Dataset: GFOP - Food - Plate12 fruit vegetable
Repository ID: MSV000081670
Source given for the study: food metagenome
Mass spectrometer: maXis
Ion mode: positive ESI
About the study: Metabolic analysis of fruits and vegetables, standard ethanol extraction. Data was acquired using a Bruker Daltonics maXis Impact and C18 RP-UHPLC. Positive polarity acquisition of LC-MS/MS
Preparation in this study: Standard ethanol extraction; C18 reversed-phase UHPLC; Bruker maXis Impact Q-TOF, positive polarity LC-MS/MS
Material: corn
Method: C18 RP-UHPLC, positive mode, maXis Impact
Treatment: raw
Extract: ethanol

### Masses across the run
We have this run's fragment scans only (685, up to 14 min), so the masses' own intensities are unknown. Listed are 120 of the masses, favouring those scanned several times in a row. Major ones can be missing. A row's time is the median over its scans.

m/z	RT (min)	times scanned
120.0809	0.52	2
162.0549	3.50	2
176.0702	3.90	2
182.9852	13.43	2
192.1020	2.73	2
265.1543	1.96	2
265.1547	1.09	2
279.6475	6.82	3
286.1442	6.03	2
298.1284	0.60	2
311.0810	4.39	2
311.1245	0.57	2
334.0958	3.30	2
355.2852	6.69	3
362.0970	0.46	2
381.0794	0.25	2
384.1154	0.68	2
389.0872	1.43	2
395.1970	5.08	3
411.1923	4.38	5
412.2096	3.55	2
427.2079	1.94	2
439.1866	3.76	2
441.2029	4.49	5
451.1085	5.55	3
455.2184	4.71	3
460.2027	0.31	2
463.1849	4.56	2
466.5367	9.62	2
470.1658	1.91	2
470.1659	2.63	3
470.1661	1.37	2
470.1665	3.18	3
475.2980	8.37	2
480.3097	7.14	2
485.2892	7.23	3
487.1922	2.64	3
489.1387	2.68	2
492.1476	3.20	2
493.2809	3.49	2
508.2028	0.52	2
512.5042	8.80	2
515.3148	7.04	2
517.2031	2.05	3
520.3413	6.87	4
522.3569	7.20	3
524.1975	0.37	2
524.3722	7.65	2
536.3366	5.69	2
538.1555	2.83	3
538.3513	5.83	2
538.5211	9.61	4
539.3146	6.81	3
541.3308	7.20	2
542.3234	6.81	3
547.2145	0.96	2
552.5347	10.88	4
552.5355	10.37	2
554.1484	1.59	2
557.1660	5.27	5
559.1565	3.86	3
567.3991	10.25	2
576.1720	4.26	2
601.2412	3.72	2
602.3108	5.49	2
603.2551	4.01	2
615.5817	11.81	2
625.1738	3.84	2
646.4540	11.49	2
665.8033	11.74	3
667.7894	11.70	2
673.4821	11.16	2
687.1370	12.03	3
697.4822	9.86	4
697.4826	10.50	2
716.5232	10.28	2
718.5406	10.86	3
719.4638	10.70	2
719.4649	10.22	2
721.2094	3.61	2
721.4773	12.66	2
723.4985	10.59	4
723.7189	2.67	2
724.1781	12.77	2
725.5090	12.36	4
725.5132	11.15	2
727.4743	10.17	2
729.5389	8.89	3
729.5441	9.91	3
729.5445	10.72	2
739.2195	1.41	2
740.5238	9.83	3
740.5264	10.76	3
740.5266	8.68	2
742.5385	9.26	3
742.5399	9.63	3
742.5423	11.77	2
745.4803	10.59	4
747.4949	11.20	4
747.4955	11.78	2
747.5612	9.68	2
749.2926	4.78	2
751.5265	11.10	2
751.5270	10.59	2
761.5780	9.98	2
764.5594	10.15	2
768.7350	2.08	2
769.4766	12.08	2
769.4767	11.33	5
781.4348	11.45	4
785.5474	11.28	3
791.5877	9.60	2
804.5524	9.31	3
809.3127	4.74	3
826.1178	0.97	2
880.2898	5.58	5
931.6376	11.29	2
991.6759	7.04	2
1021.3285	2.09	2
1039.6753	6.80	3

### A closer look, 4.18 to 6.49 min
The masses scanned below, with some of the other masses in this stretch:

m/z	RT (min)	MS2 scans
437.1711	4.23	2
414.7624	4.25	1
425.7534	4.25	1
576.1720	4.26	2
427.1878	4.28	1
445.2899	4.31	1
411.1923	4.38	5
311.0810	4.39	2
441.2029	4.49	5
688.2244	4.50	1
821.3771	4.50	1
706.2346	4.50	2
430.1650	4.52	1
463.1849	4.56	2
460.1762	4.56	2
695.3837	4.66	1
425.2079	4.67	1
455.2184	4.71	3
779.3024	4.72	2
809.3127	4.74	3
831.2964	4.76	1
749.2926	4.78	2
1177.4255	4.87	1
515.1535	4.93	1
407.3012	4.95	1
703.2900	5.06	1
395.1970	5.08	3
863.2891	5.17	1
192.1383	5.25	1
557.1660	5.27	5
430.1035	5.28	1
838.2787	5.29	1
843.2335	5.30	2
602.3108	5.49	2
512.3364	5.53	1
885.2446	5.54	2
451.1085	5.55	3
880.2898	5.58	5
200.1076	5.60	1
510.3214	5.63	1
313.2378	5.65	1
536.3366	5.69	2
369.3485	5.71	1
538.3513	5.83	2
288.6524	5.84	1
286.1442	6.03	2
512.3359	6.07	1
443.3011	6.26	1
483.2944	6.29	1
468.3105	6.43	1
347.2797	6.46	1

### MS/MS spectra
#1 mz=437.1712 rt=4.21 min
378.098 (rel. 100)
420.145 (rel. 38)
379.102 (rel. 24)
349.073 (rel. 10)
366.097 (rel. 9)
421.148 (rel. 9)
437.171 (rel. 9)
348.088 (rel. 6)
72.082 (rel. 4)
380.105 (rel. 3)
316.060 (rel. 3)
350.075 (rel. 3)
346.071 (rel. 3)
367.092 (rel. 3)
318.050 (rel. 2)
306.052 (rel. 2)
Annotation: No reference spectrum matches. Ranked ion formulas (unconfirmed): C22H26N2NaO6+ 0.14. Neutral losses: NH3 to 420.145, C3H9N to 378.098.

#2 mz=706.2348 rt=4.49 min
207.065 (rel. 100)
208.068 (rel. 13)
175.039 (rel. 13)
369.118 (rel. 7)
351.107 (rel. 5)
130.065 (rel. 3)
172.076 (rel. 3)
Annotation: Best ion formula, uncertain: C33H40NO16+.
Fragment ions:
- 175.039 C10H7O3+
- 207.065 C11H11O4+
- 351.107 C17H19O8+
- 369.118 C17H21O9+

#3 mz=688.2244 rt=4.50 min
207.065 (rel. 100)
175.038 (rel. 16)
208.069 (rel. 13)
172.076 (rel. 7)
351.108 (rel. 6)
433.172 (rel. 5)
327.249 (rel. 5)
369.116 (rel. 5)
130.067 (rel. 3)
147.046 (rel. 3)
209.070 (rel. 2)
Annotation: Best ion formula, uncertain: C33H38NO15+. Another ion of the same compound would help confirm this.
Fragment ions:
- 172.076 C11H10NO+
- 175.038 C10H7O3+
- 207.065 C11H11O4+
- 351.108 C17H19O8+
- 369.116 C17H21O9+
- 433.172 C19H29O11+

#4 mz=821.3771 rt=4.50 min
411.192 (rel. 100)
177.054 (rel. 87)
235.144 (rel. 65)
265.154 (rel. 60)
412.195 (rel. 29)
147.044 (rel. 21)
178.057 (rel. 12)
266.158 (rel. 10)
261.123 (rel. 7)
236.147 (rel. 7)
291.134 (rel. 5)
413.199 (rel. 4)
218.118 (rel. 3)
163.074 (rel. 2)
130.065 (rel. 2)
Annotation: Best ion formula, uncertain: C46H53N4O10+.
Fragment ions:
- 147.044 C9H7O2+
- 177.054 C10H9O3+
- 235.144 C13H19N2O2+
- 261.123 C14H17N2O3+
- 265.154 C14H21N2O3+
- 291.134 C15H19N2O4+
- 411.192 C23H27N2O5+

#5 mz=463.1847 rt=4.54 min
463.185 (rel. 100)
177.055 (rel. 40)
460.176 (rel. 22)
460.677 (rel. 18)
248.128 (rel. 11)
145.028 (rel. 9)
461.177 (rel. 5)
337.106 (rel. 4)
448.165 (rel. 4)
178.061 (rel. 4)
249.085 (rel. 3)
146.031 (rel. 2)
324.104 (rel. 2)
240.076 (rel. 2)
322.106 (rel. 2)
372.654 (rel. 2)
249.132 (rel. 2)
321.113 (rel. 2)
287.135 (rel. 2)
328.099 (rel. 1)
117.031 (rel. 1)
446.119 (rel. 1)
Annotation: Likely Diferuloyl putrescine, COc1cc(C=CC(=O)NCCCCNC(=O)C=Cc2ccc(O)c(OC)c2)ccc1O (C24H28N2O6, [M+Na]+). Class: Cinnamic acids and derivatives.
Fragment ions:
- 145.028 C9H5O2+
- 177.055 C10H9O3+ feruloyl acylium
- 249.085 C10H14N2NaO4+
- 287.135 C14H20N2NaO3+
- 321.113 C20H17O4+
- 324.104 C22H14NO2+
- 463.185 precursor
Possible structures for C24H28N2O6 [M+Na]+ (probability):
- Diferuloyl putrescine, COc1cc(C=CC(=O)NCCCCNC(=O)C=Cc2ccc(O)c(OC)c2)ccc1O 70%
- COc1ccc(C=CC(=O)NCCCCNC(=O)C=Cc2ccc(OC)c(O)c2)cc1O 7%
- not listed 23%

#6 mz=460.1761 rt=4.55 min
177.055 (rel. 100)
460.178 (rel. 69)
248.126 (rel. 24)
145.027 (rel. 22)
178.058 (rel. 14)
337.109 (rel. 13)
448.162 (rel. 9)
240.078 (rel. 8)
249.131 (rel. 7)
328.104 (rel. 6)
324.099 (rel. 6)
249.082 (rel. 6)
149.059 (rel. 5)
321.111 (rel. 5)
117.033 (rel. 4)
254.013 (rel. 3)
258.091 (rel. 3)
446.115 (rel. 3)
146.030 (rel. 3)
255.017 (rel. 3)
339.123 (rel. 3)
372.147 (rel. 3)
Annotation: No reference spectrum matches. Ranked ion formulas (unconfirmed): C19H30N3O8S+ 0.09.

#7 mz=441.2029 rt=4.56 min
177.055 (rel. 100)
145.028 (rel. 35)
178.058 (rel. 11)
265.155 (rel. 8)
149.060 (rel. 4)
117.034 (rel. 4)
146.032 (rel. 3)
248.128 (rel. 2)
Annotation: Elutes with scan 5, and together they fit one molecule, C24H28N2O6, as [M+Na]+ there and [M+H]+ here. C24H28N2O6, seen as [M+H]+. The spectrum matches Diferuloyl putrescine, Oc1ccc(C=CC(=O)NCCCCNC(=O)C=Cc2ccc(O)c(OC)c2)cc1OC (MSI level 2).
Fragment ions:
- 117.034 C8H5O+
- 145.028 C9H5O2+
- 149.060 C9H9O2+
- 177.055 C10H9O3+ feruloyl acylium
- 248.128 C14H18NO3+
- 265.155 C14H21N2O3+

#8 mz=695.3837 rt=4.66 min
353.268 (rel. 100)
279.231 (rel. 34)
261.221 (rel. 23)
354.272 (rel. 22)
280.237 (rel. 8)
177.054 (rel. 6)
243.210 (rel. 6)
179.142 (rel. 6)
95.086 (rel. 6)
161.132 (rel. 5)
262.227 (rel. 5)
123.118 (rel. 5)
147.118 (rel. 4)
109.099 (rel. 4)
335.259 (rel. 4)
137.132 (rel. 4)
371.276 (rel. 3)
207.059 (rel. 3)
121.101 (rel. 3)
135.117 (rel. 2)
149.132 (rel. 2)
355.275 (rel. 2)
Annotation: Best ion formula, uncertain: C33H59O15+.
Fragment ions:
- 95.086 C7H11+
- 123.118 C9H15+
- 161.132 C12H17+
- 177.054 C10H9O3+
- 179.142 C12H19O+
- 243.210 C18H27+
- 261.221 C18H29O+
- 279.231 C18H31O2+
- 353.268 C21H37O4+

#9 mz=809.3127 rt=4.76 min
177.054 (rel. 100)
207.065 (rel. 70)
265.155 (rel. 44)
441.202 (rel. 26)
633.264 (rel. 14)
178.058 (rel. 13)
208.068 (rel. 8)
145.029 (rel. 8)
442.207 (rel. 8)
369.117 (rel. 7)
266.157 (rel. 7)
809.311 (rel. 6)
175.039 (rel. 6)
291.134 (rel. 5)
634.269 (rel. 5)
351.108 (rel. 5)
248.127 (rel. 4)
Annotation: Best ion formula, uncertain: C41H49N2O15+.
Fragment ions:
- 145.029 C9H5O2+
- 175.039 C10H7O3+
- 177.054 C10H9O3+
- 207.065 C11H11O4+
- 265.155 C14H21N2O3+
- 291.134 C15H19N2O4+
- 351.108 C17H19O8+
- 441.202 C24H29N2O6+
- 809.311 precursor

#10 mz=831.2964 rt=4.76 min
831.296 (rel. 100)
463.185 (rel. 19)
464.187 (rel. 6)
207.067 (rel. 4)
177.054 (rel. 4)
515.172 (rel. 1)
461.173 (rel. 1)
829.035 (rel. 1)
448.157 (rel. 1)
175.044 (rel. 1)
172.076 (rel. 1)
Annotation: Best ion formula, uncertain: C41H48N2NaO15+. Another ion of the same compound would help confirm this.
Fragment ions:
- 172.076 C11H10NO+
- 177.054 C10H9O3+
- 207.067 C11H11O4+
- 831.296 precursor

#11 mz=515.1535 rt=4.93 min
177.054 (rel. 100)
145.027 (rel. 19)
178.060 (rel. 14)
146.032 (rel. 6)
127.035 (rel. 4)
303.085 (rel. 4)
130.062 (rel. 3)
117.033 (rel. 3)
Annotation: Likely formula C26H26O11 ([M+H]+, ion C26H27O11+). Class: Cinnamic acids and derivatives.
Fragment ions:
- 145.027 C9H5O2+
- 177.054 C10H9O3+
Possible structures for C26H28O12 [M+H-H2O]+ (probability):
- COc1cc(C=CC(=O)OC2C(O)C(O)C(O)C(OC(=O)C=Cc3ccc(O)c(OC)c3)C2O)ccc1O 9%
- COc1cc(C=CC(=O)OC2C(O)C(O)C(OC(=O)C=Cc3ccc(O)c(OC)c3)C(O)C2O)ccc1O 6%
- not listed 85%

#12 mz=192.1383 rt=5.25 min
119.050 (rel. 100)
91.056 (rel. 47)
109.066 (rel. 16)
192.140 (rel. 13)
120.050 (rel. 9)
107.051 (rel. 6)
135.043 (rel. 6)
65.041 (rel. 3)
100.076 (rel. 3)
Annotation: Best ion formula, uncertain: C12H18NO+. This spectrum alone may not be enough to confirm it.
Fragment ions:
- 109.066 C7H9O+ (loss of C5H9N)
- 119.050 C8H7O+ (loss of C4H11N)
- 192.140 precursor

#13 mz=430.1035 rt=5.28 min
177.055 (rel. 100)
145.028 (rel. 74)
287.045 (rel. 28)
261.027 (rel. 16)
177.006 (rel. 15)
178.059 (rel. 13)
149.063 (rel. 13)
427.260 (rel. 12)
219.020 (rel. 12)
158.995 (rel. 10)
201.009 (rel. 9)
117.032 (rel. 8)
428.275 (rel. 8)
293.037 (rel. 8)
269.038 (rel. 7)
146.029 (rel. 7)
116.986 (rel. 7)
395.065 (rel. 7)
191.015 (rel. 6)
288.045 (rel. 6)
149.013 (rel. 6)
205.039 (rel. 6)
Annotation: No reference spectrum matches. Formula: undetermined.

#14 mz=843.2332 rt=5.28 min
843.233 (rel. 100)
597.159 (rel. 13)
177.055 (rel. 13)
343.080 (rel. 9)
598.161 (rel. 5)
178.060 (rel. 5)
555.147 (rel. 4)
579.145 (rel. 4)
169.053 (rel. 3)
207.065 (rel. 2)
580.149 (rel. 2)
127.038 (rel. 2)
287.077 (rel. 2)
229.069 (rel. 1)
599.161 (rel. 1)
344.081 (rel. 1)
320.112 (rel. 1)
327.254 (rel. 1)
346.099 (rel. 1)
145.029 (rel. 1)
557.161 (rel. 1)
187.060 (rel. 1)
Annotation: Tentatively COc1cc(C=CC(=O)OCC2OC(COC(C)=O)(OC3OC(COC(C)=O)C(O)C(O)C3OC(C)=O)C(OC(=O)C=Cc3ccc(O)c(OC)c3)C2O)ccc1O or a related isomer (C38H44O20, [M+Na]+).
Fragment ions:
- 127.038 C6H7O3+
- 145.029 C9H5O2+
- 177.055 C10H9O3+
- 187.060 C8H11O5+
- 207.065 C11H11O4+
- 287.077 C12H15O8+
- 327.254 C19H35O4+
- 557.161 C26H30NaO12+
- 843.233 precursor
Possible structures for C38H44O20 [M+Na]+ (probability):
- COc1cc(C=CC(=O)OCC2OC(COC(C)=O)(OC3OC(COC(C)=O)C(O)C(O)C3OC(C)=O)C(OC(=O)C=Cc3ccc(O)c(OC)c3)C2O)ccc1O 8%
- COc1cc(C=CC(=O)OCC2OC(CO)(OC3OC(COC(C)=O)C(O)C(O)C3OC(C)=O)C(OC(=O)C=Cc3ccc(O)c(OC)c3)C2OC(C)=O)ccc1O (in silico) 6%
- COc1cc(C=CC(=O)OCC2OC(CO)(OC3OC(COC(C)=O)C(O)C(OC(C)=O)C3O)C(OC(=O)C=Cc3ccc(O)c(OC)c3)C2OC(C)=O)ccc1O (in silico) 3%
- not listed 83%

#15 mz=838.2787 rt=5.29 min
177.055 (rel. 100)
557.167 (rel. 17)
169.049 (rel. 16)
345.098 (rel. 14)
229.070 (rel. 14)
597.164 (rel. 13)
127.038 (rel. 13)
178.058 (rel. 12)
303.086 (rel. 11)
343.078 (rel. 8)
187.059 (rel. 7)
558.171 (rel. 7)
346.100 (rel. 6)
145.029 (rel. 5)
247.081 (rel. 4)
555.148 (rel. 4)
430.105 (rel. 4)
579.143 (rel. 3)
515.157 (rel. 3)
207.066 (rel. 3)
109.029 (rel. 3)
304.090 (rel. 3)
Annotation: Comes out with scan 14, and together they fit one molecule, C38H44O20, as [M+Na]+ there and [M+NH4]+ here. So this ion is probably C38H48NO20+.
Fragment ions:
- 127.038 C6H7O3+
- 145.029 C9H5O2+
- 169.049 C8H9O4+
- 177.055 C10H9O3+
- 187.059 C8H11O5+
- 229.070 C10H13O6+
- 247.081 C10H15O7+
- 303.086 C16H15O6+
- 345.098 C18H17O7+
- 557.167 C28H29O12+
Possible structures for C38H44O20 [M+NH4]+ (probability):
- COc1cc(C=CC(=O)OCC2OC(COC(C)=O)(OC3OC(COC(C)=O)C(O)C(O)C3O)C(OC(=O)C=Cc3ccc(O)c(OC)c3)C2OC(C)=O)ccc1O 5%
- COc1cc(C=CC(=O)OCC2OC(COC(C)=O)(OC3OC(COC(C)=O)C(O)C(O)C3OC(C)=O)C(OC(=O)C=Cc3ccc(O)c(OC)c3)C2O)ccc1O 5%
- not listed 90%

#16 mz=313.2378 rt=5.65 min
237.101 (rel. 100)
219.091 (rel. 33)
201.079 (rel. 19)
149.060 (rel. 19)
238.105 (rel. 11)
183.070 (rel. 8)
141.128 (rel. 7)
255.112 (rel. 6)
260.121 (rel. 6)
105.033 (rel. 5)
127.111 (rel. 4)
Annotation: Best ion formula, uncertain: C18H33O4+. This spectrum alone may not be enough to confirm it. Much of the strong signal is not assigned to this ion.

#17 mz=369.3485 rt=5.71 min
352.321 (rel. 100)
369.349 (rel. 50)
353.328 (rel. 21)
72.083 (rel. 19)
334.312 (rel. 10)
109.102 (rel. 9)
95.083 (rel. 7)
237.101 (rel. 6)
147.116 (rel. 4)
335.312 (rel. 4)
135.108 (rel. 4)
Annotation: Likely formula C22H44N2O2 ([M+H]+, ion C22H45N2O2+).
Fragment ions:
- 109.102 C8H13+
- 334.312 C22H40NO+ (loss of H2O + NH3)
- 352.321 C22H42NO2+ (loss of NH3)
- 369.349 precursor
Possible structures for C22H44N2O2 [M+H]+ (probability):
- CCCCCCCCC(=O)CCCCCCCCC(=O)NCCCCN (in silico) 8%
- N-(2-aminoethyl)-N-(2-hydroxyethyl)octadec-9-enamide, CCCCCCCCC=CCCCCCCCC(=O)N(CCN)CCO 4%
- not listed 88%

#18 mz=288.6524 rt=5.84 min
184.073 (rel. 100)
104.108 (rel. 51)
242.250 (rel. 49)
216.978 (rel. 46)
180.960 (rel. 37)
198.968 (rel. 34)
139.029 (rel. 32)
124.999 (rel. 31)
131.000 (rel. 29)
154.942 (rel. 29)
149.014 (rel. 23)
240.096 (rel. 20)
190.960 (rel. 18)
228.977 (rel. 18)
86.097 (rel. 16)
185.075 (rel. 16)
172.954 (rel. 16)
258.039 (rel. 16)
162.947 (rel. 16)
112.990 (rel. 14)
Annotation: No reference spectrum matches. Formula: undetermined. Low-mass fragments fit 86.097 C5H12N+.

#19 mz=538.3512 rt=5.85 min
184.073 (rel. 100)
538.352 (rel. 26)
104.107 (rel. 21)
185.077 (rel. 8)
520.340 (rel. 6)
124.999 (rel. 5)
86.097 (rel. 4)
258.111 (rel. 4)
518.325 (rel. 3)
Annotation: Probably LPC 18:1;O, C26H52NO8P, as [M+H]+.
Fragment ions:
- 86.097 C5H12N+
- 104.107 C5H14NO+
- 124.999 C2H6O4P+
- 184.073 C5H15NO4P+
- 520.340 C26H51NO7P+ (loss of H2O)
- 538.352 precursor

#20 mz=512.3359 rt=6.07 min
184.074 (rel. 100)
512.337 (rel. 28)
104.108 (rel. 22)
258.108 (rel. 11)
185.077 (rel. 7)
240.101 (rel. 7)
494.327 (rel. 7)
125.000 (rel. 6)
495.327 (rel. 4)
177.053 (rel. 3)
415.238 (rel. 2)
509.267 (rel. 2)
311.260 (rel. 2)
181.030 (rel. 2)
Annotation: Tentatively the lipid LPC 16:0;O (C24H50NO8P, [M+H]+).
Fragment ions:
- 104.108 C5H14NO+
- 125.000 C2H6O4P+
- 184.074 C5H15NO4P+
- 494.327 C24H49NO7P+ (loss of H2O)
- 512.337 precursor

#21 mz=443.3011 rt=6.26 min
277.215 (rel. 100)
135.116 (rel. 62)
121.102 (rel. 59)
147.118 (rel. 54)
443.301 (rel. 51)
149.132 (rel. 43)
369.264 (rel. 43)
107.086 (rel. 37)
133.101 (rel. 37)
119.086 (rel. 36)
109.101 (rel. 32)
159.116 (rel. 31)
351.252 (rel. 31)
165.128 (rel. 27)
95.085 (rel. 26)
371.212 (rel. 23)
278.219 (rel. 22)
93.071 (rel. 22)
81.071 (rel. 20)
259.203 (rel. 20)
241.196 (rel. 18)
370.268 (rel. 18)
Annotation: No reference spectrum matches. Ranked ion formulas (unconfirmed): C24H43O7+ 0.65. If right, neutral C24H42O7, [M+H]+. If C24H43O7+: fragment formulas: 369.264 C21H37O5+, 351.252 C21H35O4+, 277.215 C18H29O2+, 241.196 C18H25+, 165.128 C11H17O+, 159.116 C12H15+, 149.132 C11H17+, 147.118 C11H15+, 135.116 C10H15+, 133.101 C10H13+, 121.102 C9H13+, 119.086 C9H11+, 109.101 C8H13+, 107.086 C8H11+, 95.085 C7H11+, 93.071 C7H9+, 81.071 C6H9+.

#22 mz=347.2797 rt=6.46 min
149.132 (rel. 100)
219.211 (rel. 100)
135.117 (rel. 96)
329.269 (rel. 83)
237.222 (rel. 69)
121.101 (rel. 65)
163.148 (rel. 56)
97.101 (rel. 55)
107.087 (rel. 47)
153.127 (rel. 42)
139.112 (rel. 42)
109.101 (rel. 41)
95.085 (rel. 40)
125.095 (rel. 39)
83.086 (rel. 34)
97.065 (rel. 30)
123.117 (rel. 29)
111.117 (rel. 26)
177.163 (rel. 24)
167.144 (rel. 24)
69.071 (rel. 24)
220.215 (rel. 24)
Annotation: Likely formula C19H38O5 ([M+H]+, ion C19H39O5+). Class: Fatty Acyls.
Fragment ions:
- 69.071 C5H9+
- 83.086 C6H11+
- 95.085 C7H11+
- 97.065 C6H9O+
- 97.101 C7H13+
- 107.087 C8H11+
- 109.101 C8H13+
- 111.117 C8H15+
- 121.101 C9H13+
- 123.117 C9H15+
- 135.117 C10H15+
- 139.112 C9H15O+
- 149.132 C11H17+
- 153.127 C10H17O+
- 163.148 C12H19+
- 167.144 C11H19O+
- 177.163 C13H21+
- 219.211 C16H27+
- 237.222 C16H29O+
- 329.269 C19H37O4+ (loss of H2O)

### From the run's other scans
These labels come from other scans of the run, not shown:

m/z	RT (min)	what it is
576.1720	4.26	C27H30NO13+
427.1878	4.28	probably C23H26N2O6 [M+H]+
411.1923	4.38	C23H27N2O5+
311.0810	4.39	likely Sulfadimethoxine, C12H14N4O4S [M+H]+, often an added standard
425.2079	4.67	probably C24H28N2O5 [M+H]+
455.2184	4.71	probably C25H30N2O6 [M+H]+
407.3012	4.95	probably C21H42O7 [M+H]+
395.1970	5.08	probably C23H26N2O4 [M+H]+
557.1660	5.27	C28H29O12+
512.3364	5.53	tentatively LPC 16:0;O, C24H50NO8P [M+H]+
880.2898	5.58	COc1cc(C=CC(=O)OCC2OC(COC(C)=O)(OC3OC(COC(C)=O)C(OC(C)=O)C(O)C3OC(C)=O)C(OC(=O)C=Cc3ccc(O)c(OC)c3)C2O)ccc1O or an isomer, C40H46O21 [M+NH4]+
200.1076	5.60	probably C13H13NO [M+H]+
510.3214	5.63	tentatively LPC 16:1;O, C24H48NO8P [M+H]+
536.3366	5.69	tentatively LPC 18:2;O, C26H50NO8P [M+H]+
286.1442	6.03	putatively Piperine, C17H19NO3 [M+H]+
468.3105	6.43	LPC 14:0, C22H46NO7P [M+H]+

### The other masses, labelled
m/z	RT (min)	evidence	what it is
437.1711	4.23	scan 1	not assigned
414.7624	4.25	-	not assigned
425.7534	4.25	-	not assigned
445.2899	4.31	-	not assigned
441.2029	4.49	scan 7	putatively Diferuloyl putrescine, C24H28N2O6 [M+H]+
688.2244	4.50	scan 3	tentatively C33H38NO15+
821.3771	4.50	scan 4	tentatively C46H53N4O10+
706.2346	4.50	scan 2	tentatively C33H40NO16+
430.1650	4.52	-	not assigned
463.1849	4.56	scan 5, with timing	probably [M+Na]+ of the molecule that gives 441.2029 (putatively Diferuloyl putrescine)
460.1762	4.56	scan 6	not assigned
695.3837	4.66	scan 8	tentatively C33H59O15+
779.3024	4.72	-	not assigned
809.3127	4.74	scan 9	tentatively C41H49N2O15+
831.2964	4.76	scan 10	tentatively C41H48N2NaO15+
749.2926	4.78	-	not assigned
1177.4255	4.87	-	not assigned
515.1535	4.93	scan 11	probably C26H26O11 [M+H]+
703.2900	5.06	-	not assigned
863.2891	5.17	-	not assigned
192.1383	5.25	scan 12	tentatively C12H18NO+
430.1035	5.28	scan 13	not assigned
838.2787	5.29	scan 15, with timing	probably [M+NH4]+ of the molecule that gives 843.2335 (C38H44O20)
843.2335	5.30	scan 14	tentatively COc1cc(C=CC(=O)OCC2OC(COC(C)=O)(OC3OC(COC(C)=O)C(O)C(O)C3OC(C)=O)C(OC(=O)C=Cc3ccc(O)c(OC)c3)C2O)ccc1O or an isomer, C38H44O20 [M+Na]+
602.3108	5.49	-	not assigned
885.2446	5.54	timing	probably [M+Na]+ of the molecule that gives 880.2898 (C40H46O21)
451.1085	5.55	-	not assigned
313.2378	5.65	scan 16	tentatively C18H33O4+ (the spectrum may be mixed)
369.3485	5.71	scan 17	probably C22H44N2O2 [M+H]+
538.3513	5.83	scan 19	likely LPC 18:1;O, C26H52NO8P [M+H]+
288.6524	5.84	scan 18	not assigned
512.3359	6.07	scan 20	tentatively LPC 16:0;O, C24H50NO8P [M+H]+
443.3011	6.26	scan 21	not assigned
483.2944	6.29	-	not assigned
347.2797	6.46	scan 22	probably C19H38O5 [M+H]+

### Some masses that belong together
- At 4.49 min, 2 masses probably come from one molecule, putatively Diferuloyl putrescine (C24H28N2O6): 441.2029 [M+H]+ and 463.1849 [M+Na]+.
- At 5.30 min, 2 masses probably come from one molecule, tentatively COc1cc(C=CC(=O)OCC2OC(COC(C)=O)(OC3OC(COC(C)=O)C(O)C(O)C3OC(C)=O)C(OC(=O)C=Cc3ccc(O)c(OC)c3)C2O)ccc1O or an isomer (C38H44O20): 843.2335 [M+Na]+ and 838.2787 [M+NH4]+.
- At 5.58 min, 2 masses probably come from one molecule, COc1cc(C=CC(=O)OCC2OC(COC(C)=O)(OC3OC(COC(C)=O)C(OC(C)=O)C(O)C3OC(C)=O)C(OC(=O)C=Cc3ccc(O)c(OC)c3)C2O)ccc1O or an isomer (C40H46O21): 880.2898 [M+NH4]+ and 885.2446 [M+Na]+.